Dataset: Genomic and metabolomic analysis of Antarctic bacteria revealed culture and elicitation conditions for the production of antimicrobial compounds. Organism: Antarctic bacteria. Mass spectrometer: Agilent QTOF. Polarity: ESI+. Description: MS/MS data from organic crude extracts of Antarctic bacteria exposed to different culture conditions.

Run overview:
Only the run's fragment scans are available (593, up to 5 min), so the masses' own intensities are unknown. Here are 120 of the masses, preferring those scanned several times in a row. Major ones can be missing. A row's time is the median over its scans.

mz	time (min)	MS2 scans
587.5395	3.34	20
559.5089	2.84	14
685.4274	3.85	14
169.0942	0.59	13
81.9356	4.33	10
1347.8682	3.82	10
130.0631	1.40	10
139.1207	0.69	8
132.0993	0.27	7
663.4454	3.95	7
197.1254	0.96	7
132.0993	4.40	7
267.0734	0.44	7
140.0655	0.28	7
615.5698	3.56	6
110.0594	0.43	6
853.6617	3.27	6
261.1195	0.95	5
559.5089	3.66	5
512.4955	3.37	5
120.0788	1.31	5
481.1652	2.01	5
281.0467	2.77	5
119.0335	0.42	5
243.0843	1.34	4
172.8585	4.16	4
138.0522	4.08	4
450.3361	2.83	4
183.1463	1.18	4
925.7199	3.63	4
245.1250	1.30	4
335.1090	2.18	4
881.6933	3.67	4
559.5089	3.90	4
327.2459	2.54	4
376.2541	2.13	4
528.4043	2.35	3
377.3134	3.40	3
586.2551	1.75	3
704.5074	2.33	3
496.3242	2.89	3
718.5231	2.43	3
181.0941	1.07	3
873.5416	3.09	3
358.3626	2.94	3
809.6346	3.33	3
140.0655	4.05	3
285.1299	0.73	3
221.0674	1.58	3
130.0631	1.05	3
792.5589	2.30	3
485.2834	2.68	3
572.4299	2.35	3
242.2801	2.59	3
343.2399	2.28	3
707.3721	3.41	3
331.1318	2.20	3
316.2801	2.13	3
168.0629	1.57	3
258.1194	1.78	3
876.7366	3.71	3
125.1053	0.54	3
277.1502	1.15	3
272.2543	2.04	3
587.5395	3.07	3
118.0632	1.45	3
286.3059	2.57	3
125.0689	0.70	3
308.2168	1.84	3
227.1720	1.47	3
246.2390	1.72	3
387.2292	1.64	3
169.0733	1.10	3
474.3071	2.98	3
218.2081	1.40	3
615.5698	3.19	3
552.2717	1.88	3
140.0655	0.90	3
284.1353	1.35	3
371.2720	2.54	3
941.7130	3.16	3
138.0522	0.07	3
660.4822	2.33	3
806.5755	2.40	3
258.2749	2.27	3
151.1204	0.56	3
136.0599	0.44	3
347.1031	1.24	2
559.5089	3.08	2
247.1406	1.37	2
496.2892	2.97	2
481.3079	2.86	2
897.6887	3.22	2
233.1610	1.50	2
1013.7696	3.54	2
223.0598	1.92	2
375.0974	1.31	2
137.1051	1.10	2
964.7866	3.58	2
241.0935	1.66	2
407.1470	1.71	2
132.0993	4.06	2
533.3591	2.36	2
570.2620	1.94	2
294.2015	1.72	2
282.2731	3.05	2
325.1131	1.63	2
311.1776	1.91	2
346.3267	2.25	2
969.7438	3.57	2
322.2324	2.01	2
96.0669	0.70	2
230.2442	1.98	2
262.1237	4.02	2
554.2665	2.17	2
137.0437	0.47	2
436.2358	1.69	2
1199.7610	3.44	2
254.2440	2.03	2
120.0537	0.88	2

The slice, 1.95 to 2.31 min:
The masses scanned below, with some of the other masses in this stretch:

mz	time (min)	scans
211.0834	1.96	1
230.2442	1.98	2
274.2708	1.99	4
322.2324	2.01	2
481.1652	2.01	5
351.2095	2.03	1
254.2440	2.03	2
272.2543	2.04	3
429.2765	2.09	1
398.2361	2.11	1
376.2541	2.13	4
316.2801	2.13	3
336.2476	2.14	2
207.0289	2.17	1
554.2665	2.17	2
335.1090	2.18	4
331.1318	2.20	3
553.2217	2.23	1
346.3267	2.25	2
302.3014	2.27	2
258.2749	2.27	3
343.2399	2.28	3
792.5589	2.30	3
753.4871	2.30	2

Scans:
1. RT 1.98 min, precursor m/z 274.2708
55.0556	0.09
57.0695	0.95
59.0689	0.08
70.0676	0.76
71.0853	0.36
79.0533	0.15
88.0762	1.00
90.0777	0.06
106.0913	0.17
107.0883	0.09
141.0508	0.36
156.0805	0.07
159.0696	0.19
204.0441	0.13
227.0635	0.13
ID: The ion is C16H36NO2+. A better scan would help confirm this.
Assigned peaks:
79.0533 C6H7+
71.0853 C5H11+
57.0695 C4H9+
55.0556 C4H7+

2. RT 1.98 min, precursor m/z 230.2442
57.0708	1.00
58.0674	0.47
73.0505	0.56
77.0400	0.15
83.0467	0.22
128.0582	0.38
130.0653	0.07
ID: No annotation.

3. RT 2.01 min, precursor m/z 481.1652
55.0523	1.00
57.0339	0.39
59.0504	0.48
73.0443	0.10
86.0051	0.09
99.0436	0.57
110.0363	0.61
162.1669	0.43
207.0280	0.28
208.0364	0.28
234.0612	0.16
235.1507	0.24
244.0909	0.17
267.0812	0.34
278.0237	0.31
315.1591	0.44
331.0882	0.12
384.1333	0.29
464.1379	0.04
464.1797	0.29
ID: Low-mass fragments fit 59.0504 C3H7O+, 57.0339 C3H5O+.

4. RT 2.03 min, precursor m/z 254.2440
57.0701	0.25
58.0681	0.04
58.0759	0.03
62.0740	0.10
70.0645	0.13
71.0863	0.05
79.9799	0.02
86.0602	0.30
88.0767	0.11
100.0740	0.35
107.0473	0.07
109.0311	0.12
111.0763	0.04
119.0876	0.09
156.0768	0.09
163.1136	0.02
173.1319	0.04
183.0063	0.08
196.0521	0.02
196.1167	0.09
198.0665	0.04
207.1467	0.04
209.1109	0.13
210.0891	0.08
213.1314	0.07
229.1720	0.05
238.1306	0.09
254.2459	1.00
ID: No confident match or formula.

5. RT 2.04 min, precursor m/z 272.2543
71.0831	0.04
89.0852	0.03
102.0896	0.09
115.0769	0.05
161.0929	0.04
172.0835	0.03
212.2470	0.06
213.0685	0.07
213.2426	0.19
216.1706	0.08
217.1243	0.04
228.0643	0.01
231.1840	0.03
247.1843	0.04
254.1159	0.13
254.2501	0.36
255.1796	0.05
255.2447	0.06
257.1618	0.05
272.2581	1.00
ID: Ion formula probably C16H34NO2+. A better scan would help confirm this.

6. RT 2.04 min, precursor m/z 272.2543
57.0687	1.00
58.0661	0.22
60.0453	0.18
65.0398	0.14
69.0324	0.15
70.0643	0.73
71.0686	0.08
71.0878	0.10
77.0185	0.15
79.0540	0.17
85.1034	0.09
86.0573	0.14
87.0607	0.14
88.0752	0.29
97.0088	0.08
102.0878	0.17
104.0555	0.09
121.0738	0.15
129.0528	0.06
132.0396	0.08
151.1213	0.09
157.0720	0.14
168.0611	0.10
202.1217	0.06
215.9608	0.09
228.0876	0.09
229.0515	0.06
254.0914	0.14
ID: Likely formula C16H33NO2 ([M+H]+, ion C16H34NO2+). A better scan would help confirm this.
Chance of each structure for C16H33NO2 [M+H]+:
delmopinol, CCCC(CCC)CCCC1COCCN1CCO, p=30%
3-dehydrohexadecasphinganine, CCCCCCCCCCCCCC(=O)C(N)CO, p=9%
something else, p=61%
Assigned peaks:
88.0752 C4H10NO+
79.0540 C6H7+
70.0643 C4H8N+
69.0324 C4H5O+
65.0398 C5H5+
60.0453 C2H6NO+
58.0661 C3H8N+
57.0687 C4H9+

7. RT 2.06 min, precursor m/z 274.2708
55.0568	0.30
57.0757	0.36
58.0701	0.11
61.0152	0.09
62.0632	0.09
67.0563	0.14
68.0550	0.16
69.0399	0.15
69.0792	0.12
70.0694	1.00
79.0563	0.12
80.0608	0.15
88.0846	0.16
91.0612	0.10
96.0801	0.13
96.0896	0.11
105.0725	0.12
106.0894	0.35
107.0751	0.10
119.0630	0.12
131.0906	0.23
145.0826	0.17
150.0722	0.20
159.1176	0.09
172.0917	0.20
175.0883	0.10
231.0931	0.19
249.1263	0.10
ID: Ion formula probably C16H36NO2+. A better scan would help confirm this. Much of the strong signal is not assigned to this ion.

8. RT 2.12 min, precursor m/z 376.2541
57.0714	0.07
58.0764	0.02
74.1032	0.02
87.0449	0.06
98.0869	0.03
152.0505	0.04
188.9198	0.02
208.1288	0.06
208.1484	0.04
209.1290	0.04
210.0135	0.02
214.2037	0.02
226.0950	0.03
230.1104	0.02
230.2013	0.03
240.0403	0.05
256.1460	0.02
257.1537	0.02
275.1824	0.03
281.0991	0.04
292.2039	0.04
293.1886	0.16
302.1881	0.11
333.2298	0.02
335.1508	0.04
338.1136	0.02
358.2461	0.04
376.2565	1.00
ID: Ion formula probably C21H34N3O3+. A better scan would help confirm this.

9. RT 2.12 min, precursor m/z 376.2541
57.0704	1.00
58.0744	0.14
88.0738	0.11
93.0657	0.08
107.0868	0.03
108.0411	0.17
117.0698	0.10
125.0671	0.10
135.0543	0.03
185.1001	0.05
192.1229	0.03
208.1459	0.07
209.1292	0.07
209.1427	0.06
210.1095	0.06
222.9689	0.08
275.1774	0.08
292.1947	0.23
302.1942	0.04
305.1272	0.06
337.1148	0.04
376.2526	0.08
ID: Tentatively CC(C)(C)C(=O)Nc1cc(NC(=O)C(C)(C)C)cc(NC(=O)C(C)(C)C)c1 (C21H33N3O3, [M+H]+). A better scan would help confirm this.
Chance of each structure for C21H33N3O3 [M+H]+:
CC(C)(C)C(=O)Nc1cc(NC(=O)C(C)(C)C)cc(NC(=O)C(C)(C)C)c1, p=58%
something else, p=42%
Assigned peaks:
209.1292 C11H17N2O2+
117.0698 C9H9+
93.0657 C2H9N2O2+
88.0738 C4H10NO+
57.0704 C4H9+

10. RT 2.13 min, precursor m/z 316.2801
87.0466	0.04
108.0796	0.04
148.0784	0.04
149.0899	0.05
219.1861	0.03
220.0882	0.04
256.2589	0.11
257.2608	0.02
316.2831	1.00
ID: The ion is C18H38NO3+. A better scan would help confirm this.

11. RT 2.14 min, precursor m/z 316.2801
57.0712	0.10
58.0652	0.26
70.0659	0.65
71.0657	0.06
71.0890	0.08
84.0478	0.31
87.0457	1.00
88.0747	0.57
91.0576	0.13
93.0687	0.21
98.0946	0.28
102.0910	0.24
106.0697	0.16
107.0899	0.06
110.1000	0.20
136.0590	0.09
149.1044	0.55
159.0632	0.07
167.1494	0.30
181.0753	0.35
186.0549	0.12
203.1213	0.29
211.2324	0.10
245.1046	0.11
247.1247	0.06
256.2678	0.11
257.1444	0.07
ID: Ion formula probably C18H38NO3+. A better scan would help confirm this. Much of the strong signal is not assigned to this ion.

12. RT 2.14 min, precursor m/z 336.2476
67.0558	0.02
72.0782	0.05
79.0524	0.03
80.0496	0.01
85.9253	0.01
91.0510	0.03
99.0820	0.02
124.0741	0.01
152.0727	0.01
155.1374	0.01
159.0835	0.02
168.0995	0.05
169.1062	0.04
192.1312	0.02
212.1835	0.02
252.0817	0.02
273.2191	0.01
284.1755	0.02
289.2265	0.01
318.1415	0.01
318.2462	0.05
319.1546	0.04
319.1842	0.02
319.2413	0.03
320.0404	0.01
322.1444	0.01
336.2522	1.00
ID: The ion is C18H35NNaO3+. Another ion of the same compound would help confirm this.

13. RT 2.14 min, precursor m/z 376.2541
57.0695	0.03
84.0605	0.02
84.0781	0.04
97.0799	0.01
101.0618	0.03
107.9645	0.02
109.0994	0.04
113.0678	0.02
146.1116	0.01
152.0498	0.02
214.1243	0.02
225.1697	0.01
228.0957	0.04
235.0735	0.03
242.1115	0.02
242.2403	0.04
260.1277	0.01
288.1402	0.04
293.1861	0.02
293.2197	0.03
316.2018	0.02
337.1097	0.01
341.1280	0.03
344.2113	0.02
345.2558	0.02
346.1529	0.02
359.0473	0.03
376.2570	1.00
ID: Ion formula probably C21H34N3O3+. A better scan would help confirm this.

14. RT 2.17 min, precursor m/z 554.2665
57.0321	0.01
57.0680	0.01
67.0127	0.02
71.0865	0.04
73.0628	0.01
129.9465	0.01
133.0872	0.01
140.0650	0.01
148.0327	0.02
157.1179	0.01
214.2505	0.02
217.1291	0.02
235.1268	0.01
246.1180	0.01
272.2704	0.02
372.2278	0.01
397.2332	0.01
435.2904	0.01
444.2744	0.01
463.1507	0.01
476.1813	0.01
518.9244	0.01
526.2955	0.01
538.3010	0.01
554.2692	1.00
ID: Low-mass fragments fit 71.0865 C5H11+, 57.0321 C3H5O+.

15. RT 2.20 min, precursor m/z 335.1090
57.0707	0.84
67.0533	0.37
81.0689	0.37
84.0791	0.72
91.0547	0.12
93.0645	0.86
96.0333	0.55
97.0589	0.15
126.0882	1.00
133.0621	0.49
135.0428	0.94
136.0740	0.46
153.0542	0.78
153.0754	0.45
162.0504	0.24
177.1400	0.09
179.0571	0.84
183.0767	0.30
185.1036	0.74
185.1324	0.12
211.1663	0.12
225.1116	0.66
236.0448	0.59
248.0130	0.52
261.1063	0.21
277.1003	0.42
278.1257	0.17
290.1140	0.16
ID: Low-mass fragments fit 91.0547 C7H7+, 84.0791 C5H10N+, 57.0707 C4H9+. Often a marker: 84.0791 (lysine or pipecolate immonium); isomers are possible.

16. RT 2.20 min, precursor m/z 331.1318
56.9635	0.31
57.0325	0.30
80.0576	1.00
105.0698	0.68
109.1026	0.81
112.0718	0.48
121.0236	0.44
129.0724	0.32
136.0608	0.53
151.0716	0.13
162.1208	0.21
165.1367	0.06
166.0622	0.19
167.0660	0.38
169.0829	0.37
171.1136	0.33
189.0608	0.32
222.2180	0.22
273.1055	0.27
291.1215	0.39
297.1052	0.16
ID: Low-mass fragments fit 105.0698 C8H9+, 57.0325 C3H5O+.

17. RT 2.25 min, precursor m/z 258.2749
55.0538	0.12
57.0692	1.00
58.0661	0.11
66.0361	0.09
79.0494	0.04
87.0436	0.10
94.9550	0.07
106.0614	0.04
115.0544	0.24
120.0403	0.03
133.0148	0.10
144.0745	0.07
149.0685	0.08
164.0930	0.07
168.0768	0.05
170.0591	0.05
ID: Low-mass fragments fit 58.0661 C3H8N+, 57.0692 C4H9+, 55.0538 C4H7+.

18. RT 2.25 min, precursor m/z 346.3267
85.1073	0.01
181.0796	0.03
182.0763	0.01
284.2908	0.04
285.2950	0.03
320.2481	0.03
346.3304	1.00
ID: Ion formula probably C20H44NO3+. A better scan would help confirm this.

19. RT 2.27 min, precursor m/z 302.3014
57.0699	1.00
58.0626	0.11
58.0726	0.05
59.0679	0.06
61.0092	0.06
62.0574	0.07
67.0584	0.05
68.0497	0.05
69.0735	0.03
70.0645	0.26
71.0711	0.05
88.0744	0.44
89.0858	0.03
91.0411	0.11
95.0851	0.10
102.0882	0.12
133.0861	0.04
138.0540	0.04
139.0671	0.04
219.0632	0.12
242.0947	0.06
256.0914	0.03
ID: Ion formula probably C18H40NO2+. A better scan would help confirm this.
Chance of each structure:
stearic acid, CCCCCCCCCCCCCCCCCC(=O)O as [M+NH4]+, p=27%
2,2'-(Tetradecylimino)diethanol, CCCCCCCCCCCCCCN(CCO)CCO as [M+H]+, p=15%
something else, p=58%
Assigned peaks:
95.0851 C7H11+
88.0744 C4H10NO+
70.0645 C4H8N+
68.0497 C4H6N+
57.0699 C4H9+

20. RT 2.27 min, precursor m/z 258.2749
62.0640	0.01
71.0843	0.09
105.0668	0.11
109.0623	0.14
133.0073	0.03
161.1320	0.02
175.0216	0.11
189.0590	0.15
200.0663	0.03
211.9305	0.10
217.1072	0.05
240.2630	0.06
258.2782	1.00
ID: Losses from the precursor: H2O to 240.2630.

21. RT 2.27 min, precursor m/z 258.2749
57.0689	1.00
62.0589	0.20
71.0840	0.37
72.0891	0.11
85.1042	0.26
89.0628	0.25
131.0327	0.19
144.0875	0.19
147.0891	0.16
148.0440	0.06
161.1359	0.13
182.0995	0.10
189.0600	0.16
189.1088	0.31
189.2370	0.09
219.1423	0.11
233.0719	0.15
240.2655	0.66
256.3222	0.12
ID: Losses from the precursor: H2O to 240.2655. Low-mass fragments fit 57.0689 C4H9+.

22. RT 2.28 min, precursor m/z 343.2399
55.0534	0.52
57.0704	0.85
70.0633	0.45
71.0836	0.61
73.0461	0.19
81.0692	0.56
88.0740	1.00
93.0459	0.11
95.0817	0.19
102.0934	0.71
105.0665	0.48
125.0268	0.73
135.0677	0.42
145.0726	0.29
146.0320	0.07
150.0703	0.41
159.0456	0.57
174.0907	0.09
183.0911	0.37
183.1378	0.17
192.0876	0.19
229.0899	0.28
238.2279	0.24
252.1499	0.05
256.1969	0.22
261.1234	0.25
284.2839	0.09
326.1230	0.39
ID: Ranked ion formulas (unconfirmed): C18H35N2O2S+, score 0.35. Low-mass fragments fit 88.0740 C4H10NO+, 71.0836 C5H11+, 70.0633 C4H8N+, 57.0704 C4H9+, 55.0534 C4H7+. Often a marker: 70.0633 (proline immonium); isomers are possible.

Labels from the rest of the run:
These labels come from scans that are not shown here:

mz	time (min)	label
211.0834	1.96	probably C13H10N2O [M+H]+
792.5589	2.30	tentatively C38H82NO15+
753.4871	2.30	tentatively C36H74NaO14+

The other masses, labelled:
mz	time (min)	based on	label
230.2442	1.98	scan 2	unassigned
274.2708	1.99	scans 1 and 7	probably C16H36NO2+
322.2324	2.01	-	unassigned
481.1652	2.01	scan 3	unassigned
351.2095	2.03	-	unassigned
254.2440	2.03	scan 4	unassigned
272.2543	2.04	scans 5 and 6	probably C16H33NO2 [M+H]+
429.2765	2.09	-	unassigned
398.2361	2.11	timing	probably [M+Na]+ of the molecule that gives 376.2541 (C21H33N3O3), usually a lab contaminant
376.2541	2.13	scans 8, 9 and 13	tentatively CC(C)(C)C(=O)Nc1cc(NC(=O)C(C)(C)C)cc(NC(=O)C(C)(C)C)c1, C21H33N3O3 [M+H]+, usually a lab contaminant
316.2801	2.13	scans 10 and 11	probably C18H38NO3+
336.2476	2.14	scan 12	probably C18H35NNaO3+
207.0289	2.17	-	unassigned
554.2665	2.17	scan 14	unassigned
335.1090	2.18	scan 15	unassigned
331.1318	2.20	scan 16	unassigned
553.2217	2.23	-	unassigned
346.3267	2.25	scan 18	tentatively C20H44NO3+
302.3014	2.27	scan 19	tentatively C18H40NO2+
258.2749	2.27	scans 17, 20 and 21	unassigned
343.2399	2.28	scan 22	unassigned

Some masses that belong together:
- At 2.13 min, 2 masses probably come from one molecule, tentatively CC(C)(C)C(=O)Nc1cc(NC(=O)C(C)(C)C)cc(NC(=O)C(C)(C)C)c1 (C21H33N3O3), usually a lab contaminant: 376.2541 [M+H]+ and 398.2361 [M+Na]+.